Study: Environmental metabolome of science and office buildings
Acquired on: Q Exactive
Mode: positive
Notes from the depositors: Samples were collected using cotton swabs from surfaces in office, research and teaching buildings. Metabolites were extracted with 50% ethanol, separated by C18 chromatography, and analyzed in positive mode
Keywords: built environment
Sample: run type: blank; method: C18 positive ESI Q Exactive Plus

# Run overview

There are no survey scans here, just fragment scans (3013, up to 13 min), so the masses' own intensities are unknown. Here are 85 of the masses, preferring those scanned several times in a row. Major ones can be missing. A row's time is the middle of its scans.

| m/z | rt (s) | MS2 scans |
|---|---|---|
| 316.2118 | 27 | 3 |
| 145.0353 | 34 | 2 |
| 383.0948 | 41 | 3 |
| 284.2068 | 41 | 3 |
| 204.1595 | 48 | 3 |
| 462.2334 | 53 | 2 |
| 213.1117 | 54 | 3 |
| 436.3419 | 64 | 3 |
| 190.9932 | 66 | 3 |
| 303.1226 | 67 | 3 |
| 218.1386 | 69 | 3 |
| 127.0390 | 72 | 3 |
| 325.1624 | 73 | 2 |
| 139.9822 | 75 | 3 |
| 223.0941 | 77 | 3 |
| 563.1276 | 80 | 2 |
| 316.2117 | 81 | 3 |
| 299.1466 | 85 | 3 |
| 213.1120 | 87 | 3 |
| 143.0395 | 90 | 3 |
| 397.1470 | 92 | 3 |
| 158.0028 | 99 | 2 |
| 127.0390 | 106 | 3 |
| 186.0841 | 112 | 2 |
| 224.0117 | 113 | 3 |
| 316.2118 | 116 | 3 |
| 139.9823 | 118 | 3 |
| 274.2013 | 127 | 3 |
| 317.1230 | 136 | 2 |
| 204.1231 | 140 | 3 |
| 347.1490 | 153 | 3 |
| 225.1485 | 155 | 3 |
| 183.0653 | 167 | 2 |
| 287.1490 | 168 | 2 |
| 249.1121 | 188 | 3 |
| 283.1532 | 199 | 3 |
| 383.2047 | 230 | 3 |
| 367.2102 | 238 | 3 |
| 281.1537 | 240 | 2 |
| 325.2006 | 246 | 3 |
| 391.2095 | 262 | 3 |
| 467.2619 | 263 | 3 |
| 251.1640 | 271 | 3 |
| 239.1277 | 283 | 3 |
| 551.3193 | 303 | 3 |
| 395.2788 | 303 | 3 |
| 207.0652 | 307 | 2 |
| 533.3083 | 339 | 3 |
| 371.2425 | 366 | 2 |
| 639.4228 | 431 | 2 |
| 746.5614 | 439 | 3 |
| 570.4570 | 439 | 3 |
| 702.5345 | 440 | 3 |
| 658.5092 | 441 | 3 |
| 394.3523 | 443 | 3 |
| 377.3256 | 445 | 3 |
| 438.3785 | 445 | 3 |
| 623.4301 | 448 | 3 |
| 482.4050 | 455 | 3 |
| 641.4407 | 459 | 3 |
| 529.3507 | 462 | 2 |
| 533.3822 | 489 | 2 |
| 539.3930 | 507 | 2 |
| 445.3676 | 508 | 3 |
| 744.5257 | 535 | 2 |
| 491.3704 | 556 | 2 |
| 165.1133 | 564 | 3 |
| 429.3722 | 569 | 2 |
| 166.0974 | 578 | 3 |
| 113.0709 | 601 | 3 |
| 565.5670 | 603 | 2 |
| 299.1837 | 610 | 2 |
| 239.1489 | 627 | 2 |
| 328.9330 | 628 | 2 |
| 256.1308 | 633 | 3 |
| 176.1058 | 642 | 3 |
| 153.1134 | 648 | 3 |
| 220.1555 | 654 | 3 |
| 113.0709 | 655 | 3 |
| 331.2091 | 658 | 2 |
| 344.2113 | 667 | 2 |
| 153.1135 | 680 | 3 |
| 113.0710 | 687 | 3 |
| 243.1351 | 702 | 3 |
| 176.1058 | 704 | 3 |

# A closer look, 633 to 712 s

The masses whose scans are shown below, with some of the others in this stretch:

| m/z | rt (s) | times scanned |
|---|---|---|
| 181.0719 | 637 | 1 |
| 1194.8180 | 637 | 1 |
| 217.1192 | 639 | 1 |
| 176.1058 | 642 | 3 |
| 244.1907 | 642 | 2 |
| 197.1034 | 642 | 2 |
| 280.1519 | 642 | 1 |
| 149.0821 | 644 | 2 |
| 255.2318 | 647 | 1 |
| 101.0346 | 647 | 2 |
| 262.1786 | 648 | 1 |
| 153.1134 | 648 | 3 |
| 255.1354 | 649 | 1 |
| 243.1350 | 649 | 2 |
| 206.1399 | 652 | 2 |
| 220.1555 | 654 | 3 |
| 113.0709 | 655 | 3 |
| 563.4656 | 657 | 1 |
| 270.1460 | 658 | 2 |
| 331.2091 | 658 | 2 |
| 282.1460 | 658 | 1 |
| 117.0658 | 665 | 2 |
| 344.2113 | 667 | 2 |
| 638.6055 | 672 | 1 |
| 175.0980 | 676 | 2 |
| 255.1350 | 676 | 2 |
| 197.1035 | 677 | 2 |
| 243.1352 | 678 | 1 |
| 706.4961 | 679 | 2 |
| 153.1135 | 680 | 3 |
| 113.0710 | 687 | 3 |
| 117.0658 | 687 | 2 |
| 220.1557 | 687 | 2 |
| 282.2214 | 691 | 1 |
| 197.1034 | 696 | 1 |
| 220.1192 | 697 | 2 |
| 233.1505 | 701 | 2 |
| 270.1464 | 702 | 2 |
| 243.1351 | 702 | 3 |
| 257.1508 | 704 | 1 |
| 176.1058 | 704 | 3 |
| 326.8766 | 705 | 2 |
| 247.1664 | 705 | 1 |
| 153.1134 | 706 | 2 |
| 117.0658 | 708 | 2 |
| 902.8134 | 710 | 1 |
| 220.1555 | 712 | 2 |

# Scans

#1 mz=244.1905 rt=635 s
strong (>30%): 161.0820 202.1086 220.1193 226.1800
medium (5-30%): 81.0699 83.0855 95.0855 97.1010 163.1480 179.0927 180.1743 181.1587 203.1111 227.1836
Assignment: Ion C13H26NO3+, likely [M+H]+ of C13H25NO3; structure open. (p = 0.90).
Peak formulas, by exact mass:
- m/z 81.0699 C6H9+ (C7H17NO3 lost)
- m/z 83.0855 C6H11+ (C7H15NO3 lost)
- m/z 95.0855 C7H11+ (C6H15NO3 lost)
- m/z 97.1010 C7H13+ (C6H13NO3 lost)
- m/z 163.1480 C12H19+
- m/z 180.1743 C12H22N+ (CH2O2 + H2O lost)
- m/z 181.1587 C12H21O+ (CH5NO2 lost)
- m/z 226.1800 C13H24NO2+ (H2O lost)
Possible structures for C13H25NO3 [M+H]+ (probability):
- 13-amino-13-oxotridecanoic acid, NC(=O)CCCCCCCCCCCC(=O)O (in silico): 13%
- 12-formamidododecanoic acid, O=CNCCCCCCCCCCCC(=O)O: 3%
- something else: 84%

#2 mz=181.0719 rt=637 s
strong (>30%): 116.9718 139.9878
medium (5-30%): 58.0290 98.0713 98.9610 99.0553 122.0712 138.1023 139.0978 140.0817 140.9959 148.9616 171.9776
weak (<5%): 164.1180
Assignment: Ion formula probably C7H9N4O2+. This spectrum alone may not be enough to confirm it. Much of the strong signal is not assigned to this ion.

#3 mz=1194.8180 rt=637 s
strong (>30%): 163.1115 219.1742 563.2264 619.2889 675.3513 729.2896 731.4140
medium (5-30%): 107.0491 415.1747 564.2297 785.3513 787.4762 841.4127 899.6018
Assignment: Ion formula probably C73H112NO12+. (p = 0.69).
Peak formulas, by exact mass:
- m/z 107.0491 C7H7O+
- m/z 163.1115 C11H15O+
- m/z 219.1742 C15H23O+
- m/z 415.1747 C23H27O7+
- m/z 675.3513 C40H51O9+
- m/z 729.2896 C41H45O12+
- m/z 731.4140 C44H59O9+
- m/z 785.3513 C45H53O12+
- m/z 787.4762 C48H67O9+
- m/z 841.4127 C49H61O12+
- m/z 899.6018 C56H83O9+

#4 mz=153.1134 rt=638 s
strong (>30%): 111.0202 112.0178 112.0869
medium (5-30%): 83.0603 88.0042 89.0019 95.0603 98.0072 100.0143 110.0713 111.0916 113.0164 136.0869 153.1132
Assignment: Ion formula C7H13N4+; adduct and structure open. A better scan would help confirm this. Much of the strong signal is not assigned to this ion.

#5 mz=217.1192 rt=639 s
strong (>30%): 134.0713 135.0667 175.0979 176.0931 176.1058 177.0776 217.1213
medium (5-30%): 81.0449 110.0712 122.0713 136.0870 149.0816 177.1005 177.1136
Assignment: Ion formula probably C10H13N6+. (p = 0.74).
Peak formulas, by exact mass:
- m/z 81.0449 C4H5N2+ (C6H8N4 lost)
- m/z 110.0712 C5H8N3+ (C5H5N3 lost)
- m/z 122.0713 C6H8N3+ (C4H5N3 lost)
- m/z 134.0713 C7H8N3+ (C3H5N3 lost)
- m/z 135.0667 C6H7N4+ (C4H6N2 lost)
- m/z 136.0870 C7H10N3+ (C3H3N3 lost)
- m/z 149.0816 C7H9N4+ (C3H4N2 lost)
- m/z 175.0979 C9H11N4+ (CH2N2 lost)
- m/z 176.0931 C8H10N5+ (C2H3N lost)
- m/z 176.1058 C9H12N4+•
- m/z 177.1005 C8H11N5+•
- m/z 217.1213 C10H13N6+ (precursor)

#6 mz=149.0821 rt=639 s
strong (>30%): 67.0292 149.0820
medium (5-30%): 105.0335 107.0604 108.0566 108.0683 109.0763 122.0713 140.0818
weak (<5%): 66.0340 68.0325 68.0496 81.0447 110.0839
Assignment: Ion C7H9N4+, likely [M+H]+ of C7H8N4; structure open. (p = 0.80).
Peak formulas, by exact mass:
- m/z 67.0292 C3H3N2+ (C4H6N2 lost)
- m/z 68.0496 C4H6N+ (C3H3N3 lost)
- m/z 107.0604 C6H7N2+ (CH2N2 lost)
- m/z 108.0683 C6H8N2+•
- m/z 109.0763 C6H9N2+ (CN2 lost)
- m/z 122.0713 C6H8N3+ (HCN lost)
- m/z 149.0820 C7H9N4+ (precursor)
Possible structures for C7H8N4 [M+H]+ (probability):
- (4,6-Dimethylpyrimidin-2-yl)cyanamide, Cc1cc(C)nc(NC#N)n1: 9%
- (2,6-dimethylpyrimidin-4-yl)cyanamide, Cc1cc(NC#N)nc(C)n1: 9%
- 5,7-dimethyl-[1,2,4]triazolo[1,5-a]pyrimidine, Cc1cc(C)n2ncnc2n1: 6%
- something else: 76%

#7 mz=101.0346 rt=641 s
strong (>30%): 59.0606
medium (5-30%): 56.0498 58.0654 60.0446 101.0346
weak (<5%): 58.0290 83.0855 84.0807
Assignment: Ion C3H5N2O2+, likely [M+H]+ of C3H4N2O2; structure open. Much of the strong signal is not assigned to this ion.

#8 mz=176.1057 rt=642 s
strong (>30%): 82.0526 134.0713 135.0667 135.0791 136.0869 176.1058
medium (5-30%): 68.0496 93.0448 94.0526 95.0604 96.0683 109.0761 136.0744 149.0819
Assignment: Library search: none. Formula: undetermined. By mass alone: 149.0819 C7H9N4+, 136.0869 C7H10N3+, 135.0667 C6H7N4+, 134.0713 C7H8N3+, 109.0761 C6H9N2+, 68.0496 C4H6N+.

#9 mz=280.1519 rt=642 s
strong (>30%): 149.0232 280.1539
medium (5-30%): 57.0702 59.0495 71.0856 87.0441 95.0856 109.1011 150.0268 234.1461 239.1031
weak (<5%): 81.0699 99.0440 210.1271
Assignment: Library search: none. Formula candidates: C13H23NNaO4+ 0.10. Mass differences fit CH2O2 to 234.1461. By mass alone: 109.1011 C8H13+, 95.0856 C7H11+, 87.0441 C4H7O2+, 71.0856 C5H11+, 59.0495 C3H7O+, 57.0702 C4H9+.

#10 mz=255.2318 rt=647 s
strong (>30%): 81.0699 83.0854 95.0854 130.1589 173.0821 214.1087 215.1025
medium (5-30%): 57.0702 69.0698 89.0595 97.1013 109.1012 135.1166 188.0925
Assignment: Ion C16H31O2+, likely [M+H]+ of C16H30O2; structure open. Much of the strong signal is not assigned to this ion.

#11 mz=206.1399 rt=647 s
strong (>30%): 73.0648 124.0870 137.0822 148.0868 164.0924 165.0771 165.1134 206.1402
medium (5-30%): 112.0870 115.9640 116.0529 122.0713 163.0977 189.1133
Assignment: Ion formula probably C10H16N5+. A better scan would help confirm this. (p = 0.84).
Peak formulas, by exact mass:
- m/z 112.0870 C5H10N3+ (C5H6N2 lost)
- m/z 122.0713 C6H8N3+ (C4H8N2 lost)
- m/z 124.0870 C6H10N3+ (C4H6N2 lost)
- m/z 137.0822 C6H9N4+ (C4H7N lost)
- m/z 148.0868 C8H10N3+ (C2H6N2 lost)
- m/z 163.0977 C8H11N4+ (C2H5N lost)
- m/z 164.0924 C7H10N5+ (C3H6 lost)
- m/z 165.1134 C8H13N4+ (C2H3N lost)
- m/z 189.1133 C10H13N4+ (NH3 lost)
- m/z 206.1402 C10H16N5+ (precursor)

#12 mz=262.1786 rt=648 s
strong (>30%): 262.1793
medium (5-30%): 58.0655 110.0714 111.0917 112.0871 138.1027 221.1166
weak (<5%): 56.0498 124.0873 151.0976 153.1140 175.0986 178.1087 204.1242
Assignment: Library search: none. Formula: undetermined. By mass alone: 151.0976 C7H11N4+, 112.0871 C5H10N3+, 111.0917 C6H11N2+, 58.0655 C3H8N+, 56.0498 C3H6N+.

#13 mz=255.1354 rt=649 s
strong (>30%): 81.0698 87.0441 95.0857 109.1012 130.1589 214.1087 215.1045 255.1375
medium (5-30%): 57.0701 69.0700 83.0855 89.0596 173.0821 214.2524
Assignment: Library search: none. Formula: undetermined. By mass alone: 173.0821 C9H9N4+, 130.1589 C8H20N+, 109.1012 C8H13+, 95.0857 C7H11+, 89.0596 C4H9O2+, 87.0441 C4H7O2+, 83.0855 C6H11+, 81.0698 C6H9+, 69.0700 C5H9+, 57.0701 C4H9+. Commonly read as 89.0596 (polyethylene glycol unit), though other structures fit.

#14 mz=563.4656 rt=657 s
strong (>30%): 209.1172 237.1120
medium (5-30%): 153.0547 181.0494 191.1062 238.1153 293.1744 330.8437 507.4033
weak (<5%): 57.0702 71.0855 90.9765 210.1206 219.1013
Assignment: Ion formula probably C35H63O5+. (p = 0.52).
Peak formulas, by exact mass:
- m/z 71.0855 C5H11+
- m/z 153.0547 C8H9O3+
- m/z 181.0494 C9H9O4+
- m/z 191.1062 C12H15O2+
- m/z 209.1172 C12H17O3+
- m/z 237.1120 C13H17O4+
- m/z 293.1744 C17H25O4+
- m/z 507.4033 C31H55O5+ (C4H8 lost)

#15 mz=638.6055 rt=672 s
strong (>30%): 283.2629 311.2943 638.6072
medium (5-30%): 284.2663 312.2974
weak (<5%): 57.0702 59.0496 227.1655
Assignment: Ion formula probably C40H80NO4+. (p = 0.85).
Peak formulas, by exact mass:
- m/z 283.2629 C18H35O2+
- m/z 311.2943 C20H39O2+
- m/z 638.6072 C40H80NO4+ (precursor)

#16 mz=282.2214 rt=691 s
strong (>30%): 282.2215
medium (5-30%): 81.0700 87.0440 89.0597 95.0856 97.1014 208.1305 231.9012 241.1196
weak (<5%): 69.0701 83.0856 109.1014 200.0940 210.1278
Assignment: Ion formula probably C20H28N+. This spectrum alone may not be enough to confirm it.

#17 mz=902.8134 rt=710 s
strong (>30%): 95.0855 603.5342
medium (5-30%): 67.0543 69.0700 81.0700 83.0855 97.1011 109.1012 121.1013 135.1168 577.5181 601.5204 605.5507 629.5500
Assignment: Lipid: TG 54:3 (C57H104O6, [M+NH4]+).
Peak formulas, by exact mass:
- m/z 67.0543 C5H7+
- m/z 69.0700 C5H9+
- m/z 81.0700 C6H9+
- m/z 83.0855 C6H11+
- m/z 95.0855 C7H11+
- m/z 97.1011 C7H13+
- m/z 109.1012 C8H13+
- m/z 135.1168 C10H15+
- m/z 577.5181 C37H69O4+
- m/z 601.5204 C39H69O4+
- m/z 603.5342 C39H71O4+
- m/z 605.5507 C39H73O4+
- m/z 629.5500 C41H73O4+

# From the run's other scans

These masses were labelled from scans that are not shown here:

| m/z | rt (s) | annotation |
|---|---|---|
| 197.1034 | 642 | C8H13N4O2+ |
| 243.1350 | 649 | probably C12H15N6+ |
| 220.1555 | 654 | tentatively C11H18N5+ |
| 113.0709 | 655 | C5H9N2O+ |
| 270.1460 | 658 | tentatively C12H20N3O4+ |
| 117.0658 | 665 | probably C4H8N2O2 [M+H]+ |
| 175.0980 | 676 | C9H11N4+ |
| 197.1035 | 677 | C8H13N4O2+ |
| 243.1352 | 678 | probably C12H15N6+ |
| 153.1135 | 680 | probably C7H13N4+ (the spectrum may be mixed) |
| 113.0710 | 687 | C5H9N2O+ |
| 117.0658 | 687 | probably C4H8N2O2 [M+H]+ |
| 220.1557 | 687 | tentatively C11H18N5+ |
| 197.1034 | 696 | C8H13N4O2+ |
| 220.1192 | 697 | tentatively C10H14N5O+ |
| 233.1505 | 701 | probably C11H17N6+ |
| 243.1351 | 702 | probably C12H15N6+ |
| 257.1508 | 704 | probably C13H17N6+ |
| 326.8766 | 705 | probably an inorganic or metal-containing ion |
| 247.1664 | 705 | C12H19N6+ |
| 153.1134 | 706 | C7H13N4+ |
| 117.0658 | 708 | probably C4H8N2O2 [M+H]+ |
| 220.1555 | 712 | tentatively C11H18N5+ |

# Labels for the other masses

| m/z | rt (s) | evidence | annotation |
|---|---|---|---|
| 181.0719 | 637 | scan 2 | tentatively C7H9N4O2+ (the spectrum may be mixed) |
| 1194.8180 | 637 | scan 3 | tentatively C73H112NO12+ |
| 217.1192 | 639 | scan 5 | tentatively C10H13N6+ |
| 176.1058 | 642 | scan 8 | unknown |
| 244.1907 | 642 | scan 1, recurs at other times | probably C13H25NO3 [M+H]+ (perhaps background, or a peak's tail) |
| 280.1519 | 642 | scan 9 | unknown |
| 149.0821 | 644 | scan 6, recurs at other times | probably C7H8N4 [M+H]+ (perhaps background, or a peak's tail) |
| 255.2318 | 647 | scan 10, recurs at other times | probably C16H30O2 [M+H]+ (the spectrum may be mixed) (perhaps background, or a peak's tail) |
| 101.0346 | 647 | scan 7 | probably C3H4N2O2 [M+H]+ (the spectrum may be mixed) |
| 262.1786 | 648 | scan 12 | unknown |
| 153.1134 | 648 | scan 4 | probably C7H13N4+ (the spectrum may be mixed) |
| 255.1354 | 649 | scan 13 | unknown |
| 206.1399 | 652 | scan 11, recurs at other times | tentatively C10H16N5+ (perhaps background, or a peak's tail) |
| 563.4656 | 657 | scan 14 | tentatively C35H63O5+ |
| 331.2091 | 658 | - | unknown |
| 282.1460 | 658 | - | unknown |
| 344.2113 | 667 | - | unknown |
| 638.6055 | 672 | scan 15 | tentatively C40H80NO4+ |
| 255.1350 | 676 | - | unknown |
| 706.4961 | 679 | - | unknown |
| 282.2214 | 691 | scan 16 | tentatively C20H28N+ |
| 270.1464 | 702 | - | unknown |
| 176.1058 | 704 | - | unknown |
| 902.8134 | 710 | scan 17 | TG 54:3, C57H104O6 [M+NH4]+ |